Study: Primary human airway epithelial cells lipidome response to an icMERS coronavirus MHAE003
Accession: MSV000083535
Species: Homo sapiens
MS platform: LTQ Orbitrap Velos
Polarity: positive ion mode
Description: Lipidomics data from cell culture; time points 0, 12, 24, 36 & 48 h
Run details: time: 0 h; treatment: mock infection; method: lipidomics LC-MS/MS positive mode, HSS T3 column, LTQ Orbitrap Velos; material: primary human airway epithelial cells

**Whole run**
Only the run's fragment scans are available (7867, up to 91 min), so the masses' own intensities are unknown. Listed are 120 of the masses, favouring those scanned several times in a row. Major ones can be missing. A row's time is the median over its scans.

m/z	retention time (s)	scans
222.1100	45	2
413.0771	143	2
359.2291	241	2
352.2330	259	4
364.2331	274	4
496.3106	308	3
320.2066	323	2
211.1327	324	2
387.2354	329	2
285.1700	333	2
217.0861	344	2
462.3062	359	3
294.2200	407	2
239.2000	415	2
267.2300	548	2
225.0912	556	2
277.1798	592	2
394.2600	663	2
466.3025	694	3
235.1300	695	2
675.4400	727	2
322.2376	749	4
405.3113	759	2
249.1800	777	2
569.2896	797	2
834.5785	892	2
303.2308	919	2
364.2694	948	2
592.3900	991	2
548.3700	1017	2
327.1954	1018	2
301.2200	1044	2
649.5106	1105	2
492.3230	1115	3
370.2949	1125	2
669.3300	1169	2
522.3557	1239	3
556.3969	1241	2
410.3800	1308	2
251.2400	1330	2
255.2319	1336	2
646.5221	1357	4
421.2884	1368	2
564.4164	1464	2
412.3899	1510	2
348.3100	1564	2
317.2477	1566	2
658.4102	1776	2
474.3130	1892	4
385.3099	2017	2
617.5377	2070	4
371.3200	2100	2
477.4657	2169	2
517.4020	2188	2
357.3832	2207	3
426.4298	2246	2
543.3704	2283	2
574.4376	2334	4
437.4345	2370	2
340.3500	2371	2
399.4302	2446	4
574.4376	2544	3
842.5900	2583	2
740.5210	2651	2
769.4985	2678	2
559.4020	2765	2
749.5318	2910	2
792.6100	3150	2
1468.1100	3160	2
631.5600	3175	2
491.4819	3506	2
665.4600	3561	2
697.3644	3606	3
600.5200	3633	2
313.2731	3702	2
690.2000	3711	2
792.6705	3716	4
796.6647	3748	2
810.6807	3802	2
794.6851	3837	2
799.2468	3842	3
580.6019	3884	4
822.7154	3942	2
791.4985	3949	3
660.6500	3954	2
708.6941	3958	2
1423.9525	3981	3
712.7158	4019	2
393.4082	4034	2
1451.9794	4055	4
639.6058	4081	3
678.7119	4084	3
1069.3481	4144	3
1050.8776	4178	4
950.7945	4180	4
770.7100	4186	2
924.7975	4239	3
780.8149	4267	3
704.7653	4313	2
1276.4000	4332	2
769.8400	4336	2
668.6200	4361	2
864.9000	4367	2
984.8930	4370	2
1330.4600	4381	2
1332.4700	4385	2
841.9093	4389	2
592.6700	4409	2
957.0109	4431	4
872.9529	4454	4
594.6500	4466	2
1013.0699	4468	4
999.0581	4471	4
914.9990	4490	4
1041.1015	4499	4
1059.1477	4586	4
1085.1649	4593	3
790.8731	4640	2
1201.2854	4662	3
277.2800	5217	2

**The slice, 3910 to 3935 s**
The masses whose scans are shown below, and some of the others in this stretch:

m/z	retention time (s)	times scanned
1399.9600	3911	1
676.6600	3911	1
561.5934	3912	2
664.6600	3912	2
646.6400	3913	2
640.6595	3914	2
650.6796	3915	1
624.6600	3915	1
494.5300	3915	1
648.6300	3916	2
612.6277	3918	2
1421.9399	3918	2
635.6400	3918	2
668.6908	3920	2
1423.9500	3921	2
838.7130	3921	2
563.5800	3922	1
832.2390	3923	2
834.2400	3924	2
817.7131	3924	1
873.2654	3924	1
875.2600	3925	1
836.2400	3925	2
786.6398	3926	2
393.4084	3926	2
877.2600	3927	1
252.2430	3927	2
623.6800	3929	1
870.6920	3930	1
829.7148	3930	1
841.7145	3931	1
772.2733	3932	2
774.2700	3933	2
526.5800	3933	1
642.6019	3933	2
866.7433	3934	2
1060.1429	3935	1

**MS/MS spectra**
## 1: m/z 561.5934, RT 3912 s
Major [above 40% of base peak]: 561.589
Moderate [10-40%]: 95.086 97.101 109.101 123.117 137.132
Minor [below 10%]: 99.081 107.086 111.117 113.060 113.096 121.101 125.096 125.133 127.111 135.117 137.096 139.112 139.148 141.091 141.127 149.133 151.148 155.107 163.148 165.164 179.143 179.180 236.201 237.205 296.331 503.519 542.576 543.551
Candidate ion formulas, none certain: C39H77O+ 0.18. By mass alone: 165.164 C12H21+, 163.148 C12H19+, 151.148 C11H19+, 149.133 C11H17+, 139.148 C10H19+, 137.132 C10H17+, 135.117 C10H15+, 125.133 C9H17+, 123.117 C9H15+, 121.101 C9H13+, 111.117 C8H15+, 109.101 C8H13+, 107.086 C8H11+, 97.101 C7H13+, 95.086 C7H11+.

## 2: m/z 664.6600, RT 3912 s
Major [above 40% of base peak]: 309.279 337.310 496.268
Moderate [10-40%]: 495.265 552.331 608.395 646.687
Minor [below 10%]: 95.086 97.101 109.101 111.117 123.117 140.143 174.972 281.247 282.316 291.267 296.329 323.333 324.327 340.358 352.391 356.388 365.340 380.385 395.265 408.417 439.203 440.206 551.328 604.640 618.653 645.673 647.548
Ion formula probably C43H86NO3+.
Annotated peaks: 95.086 C7H11+ | 97.101 C7H13+ | 109.101 C8H13+ | 123.117 C9H15+ | 281.247 C18H33O2+ | 296.329 C20H42N+ | 309.279 C20H37O2+ | 337.310 C22H41O2+ | 356.388 C23H50NO+

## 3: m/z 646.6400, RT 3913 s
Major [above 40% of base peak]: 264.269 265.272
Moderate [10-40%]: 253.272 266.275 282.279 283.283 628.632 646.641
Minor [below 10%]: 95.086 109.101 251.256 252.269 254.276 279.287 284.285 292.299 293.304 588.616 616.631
Ion formula probably C43H82NO2+. The selected precursor is its M+2 isotope peak.

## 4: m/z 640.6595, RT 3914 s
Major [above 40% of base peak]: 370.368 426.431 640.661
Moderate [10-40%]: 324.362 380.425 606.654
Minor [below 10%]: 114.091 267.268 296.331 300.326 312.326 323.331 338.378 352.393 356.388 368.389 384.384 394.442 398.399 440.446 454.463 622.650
Ion formula probably C41H86NO3+.
Annotated peaks: 267.268 C18H35O+ | 296.331 C20H42N+ | 300.326 C19H42NO+ | 323.331 C22H43O+ | 324.362 C22H46N+ | 352.393 C24H50N+ | 356.388 C23H50NO+ | 370.368 C23H48NO2+ | 380.425 C26H54N+ | 384.384 C24H50NO2+ | 398.399 C25H52NO2+ | 426.431 C27H56NO2+ | 440.446 C28H58NO2+ | 622.650 C41H84NO2+ (loss of H2O) | 640.661 C41H86NO3+ precursor

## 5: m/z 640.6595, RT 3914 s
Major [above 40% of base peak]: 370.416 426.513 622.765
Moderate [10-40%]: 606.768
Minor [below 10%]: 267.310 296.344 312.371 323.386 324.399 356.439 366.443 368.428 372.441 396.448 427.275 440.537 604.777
Ion formula probably C41H86NO3+. A better scan would help confirm this.

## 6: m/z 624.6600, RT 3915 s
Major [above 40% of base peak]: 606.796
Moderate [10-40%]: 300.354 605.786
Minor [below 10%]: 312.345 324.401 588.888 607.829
Reads as inorganic or metal-containing ion.

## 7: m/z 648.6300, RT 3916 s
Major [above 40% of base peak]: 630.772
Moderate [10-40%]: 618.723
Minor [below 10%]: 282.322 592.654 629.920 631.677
Ion formula C42H82NO3+; adduct and structure open. A better scan would help confirm this. Some main peaks are unassigned, so the spectrum may be mixed.

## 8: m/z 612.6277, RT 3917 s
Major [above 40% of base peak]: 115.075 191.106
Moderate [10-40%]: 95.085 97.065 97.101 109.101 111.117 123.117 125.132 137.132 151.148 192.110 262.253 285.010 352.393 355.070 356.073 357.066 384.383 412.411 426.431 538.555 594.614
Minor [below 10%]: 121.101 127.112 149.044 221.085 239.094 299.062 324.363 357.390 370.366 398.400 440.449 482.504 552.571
By mass alone: 151.148 C11H19+, 137.132 C10H17+, 125.132 C9H17+, 123.117 C9H15+, 121.101 C9H13+, 111.117 C8H15+, 109.101 C8H13+, 97.101 C7H13+, 95.085 C7H11+.

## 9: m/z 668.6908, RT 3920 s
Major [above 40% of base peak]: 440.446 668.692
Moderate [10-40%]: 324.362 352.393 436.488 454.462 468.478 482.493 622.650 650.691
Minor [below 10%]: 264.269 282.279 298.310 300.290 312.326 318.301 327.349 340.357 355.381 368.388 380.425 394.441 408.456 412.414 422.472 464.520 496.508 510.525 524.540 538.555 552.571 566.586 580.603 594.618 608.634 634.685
Ion formula probably C43H90NO3+.
Annotated peaks: 264.269 C18H34N+ | 282.279 C18H36NO+ | 298.310 C19H40NO+ | 300.290 C18H38NO2+ | 312.326 C20H42NO+ | 318.301 C18H40NO3+ | 324.362 C22H46N+ | 340.357 C22H46NO+ | 352.393 C24H50N+ | 368.388 C24H50NO+ | 380.425 C26H54N+ | 394.441 C27H56N+ | 408.456 C28H58N+ | 412.414 C26H54NO2+ | 422.472 C29H60N+ | 436.488 C30H62N+ | 440.446 C28H58NO2+ | 454.462 C29H60NO2+ | 464.520 C32H66N+ | 468.478 C30H62NO2+ | 482.493 C31H64NO2+ (loss of C12H26O) | 496.508 C32H66NO2+ (loss of C11H24O) | 510.525 C33H68NO2+ (loss of C10H22O) | 524.540 C34H70NO2+ (loss of C9H20O) | 538.555 C35H72NO2+ (loss of C8H18O) | 552.571 C36H74NO2+ (loss of C7H16O) | 566.586 C37H76NO2+ (loss of C6H14O) | 580.603 C38H78NO2+ (loss of C5H12O) | 594.618 C39H80NO2+ (loss of C4H10O) | 608.634 C40H82NO2+ (loss of C3H8O) | 622.650 C41H84NO2+ (loss of C2H6O) | 668.692 C43H90NO3+ precursor

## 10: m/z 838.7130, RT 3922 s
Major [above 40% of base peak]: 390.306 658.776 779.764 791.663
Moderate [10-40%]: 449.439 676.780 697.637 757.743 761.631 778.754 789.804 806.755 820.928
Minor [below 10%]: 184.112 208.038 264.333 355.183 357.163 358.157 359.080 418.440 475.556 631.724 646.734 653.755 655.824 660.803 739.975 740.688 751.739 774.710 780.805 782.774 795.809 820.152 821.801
Ion formula C50H96NO8+; adduct and structure open. A better scan would help confirm this. Some main peaks are unassigned, so the spectrum may be mixed.

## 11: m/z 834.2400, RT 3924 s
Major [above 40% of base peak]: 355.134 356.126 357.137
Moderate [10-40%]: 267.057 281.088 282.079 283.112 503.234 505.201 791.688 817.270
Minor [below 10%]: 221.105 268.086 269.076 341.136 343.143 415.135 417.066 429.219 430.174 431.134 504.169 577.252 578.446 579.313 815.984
Reads as siloxane background ion. A better scan would help confirm this.

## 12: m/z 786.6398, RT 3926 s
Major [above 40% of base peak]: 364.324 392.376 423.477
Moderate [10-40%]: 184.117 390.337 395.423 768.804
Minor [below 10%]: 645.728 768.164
Ion formula C45H89NO7P+; adduct and structure open. Likely class: Glycerophospholipids. A better scan would help confirm this.
Annotated peaks: 390.337 C25H44NO2+ | 395.423 C27H55O+

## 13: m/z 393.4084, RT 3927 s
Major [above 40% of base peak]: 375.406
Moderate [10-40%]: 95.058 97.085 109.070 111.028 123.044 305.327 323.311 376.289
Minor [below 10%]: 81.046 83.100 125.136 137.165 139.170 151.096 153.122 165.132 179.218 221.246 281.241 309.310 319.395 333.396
Ion formula C27H53O+; adduct and structure open. A better scan would help confirm this. Some main peaks are unassigned, so the spectrum may be mixed.

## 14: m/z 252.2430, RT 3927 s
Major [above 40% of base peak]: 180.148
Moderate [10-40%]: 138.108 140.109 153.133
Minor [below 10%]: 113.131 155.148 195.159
Ion formula probably C15H30N3+. A better scan would help confirm this. Some main peaks are unassigned, so the spectrum may be mixed.

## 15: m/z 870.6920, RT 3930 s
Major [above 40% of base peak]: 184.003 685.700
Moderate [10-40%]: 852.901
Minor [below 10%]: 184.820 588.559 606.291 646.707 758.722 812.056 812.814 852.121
Ion C50H97NO8P+, likely [M+H]+ of C50H96NO8P; structure open. A better scan would help confirm this.

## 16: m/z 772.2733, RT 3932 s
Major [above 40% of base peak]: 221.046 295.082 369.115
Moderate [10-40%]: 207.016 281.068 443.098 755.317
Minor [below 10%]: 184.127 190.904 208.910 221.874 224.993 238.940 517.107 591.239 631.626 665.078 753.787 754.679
Reads as siloxane background ion. A better scan would help confirm this.

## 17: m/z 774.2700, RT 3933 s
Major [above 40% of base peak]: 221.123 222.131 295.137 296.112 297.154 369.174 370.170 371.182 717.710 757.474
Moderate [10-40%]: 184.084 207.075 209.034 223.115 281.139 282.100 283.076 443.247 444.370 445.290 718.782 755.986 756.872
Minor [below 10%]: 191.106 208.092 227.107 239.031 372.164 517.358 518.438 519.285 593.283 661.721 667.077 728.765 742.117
Reads as siloxane background ion. A better scan would help confirm this.

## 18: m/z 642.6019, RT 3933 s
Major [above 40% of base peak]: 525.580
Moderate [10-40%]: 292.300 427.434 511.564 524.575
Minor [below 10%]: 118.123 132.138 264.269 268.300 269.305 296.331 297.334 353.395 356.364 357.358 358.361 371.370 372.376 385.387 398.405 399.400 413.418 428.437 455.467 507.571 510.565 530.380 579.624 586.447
Ion formula probably C39H80NO5+. A better scan would help confirm this.

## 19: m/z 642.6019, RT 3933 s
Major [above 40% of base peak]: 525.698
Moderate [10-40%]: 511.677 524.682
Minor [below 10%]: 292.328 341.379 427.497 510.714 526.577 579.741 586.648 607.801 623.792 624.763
Ion formula probably C39H80NO5+. Some main peaks are unassigned, so the spectrum may be mixed.

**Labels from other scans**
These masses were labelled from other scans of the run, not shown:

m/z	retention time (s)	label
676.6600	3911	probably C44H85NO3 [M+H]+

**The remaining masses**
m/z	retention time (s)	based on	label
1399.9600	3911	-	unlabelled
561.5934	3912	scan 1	unlabelled
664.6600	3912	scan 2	tentatively C43H86NO3+
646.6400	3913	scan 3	perhaps an isotope peak of C43H82NO2+
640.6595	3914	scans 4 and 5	tentatively C41H86NO3+
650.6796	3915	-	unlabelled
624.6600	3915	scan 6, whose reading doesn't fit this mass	unlabelled
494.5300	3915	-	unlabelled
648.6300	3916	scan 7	probably C42H82NO3+ (the spectrum may be mixed)
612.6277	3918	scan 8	unlabelled
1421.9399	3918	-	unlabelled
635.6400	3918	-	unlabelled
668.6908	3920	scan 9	tentatively C43H90NO3+
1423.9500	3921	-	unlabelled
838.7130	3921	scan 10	probably C50H96NO8+ (the spectrum may be mixed)
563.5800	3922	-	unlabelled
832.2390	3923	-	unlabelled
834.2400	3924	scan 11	probably a siloxane background ion
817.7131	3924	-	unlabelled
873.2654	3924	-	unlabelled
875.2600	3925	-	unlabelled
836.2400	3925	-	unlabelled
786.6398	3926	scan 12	probably C45H89NO7P+
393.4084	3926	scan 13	probably C27H53O+ (the spectrum may be mixed)
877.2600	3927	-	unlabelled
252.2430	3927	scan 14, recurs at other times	tentatively C15H30N3+ (the spectrum may be mixed) (perhaps background, or a peak's tail)
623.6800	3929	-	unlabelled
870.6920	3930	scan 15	probably C50H96NO8P [M+H]+
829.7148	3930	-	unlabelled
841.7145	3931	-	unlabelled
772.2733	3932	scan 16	probably a siloxane background ion
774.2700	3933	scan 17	probably a siloxane background ion
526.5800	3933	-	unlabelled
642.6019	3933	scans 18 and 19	tentatively C39H80NO5+
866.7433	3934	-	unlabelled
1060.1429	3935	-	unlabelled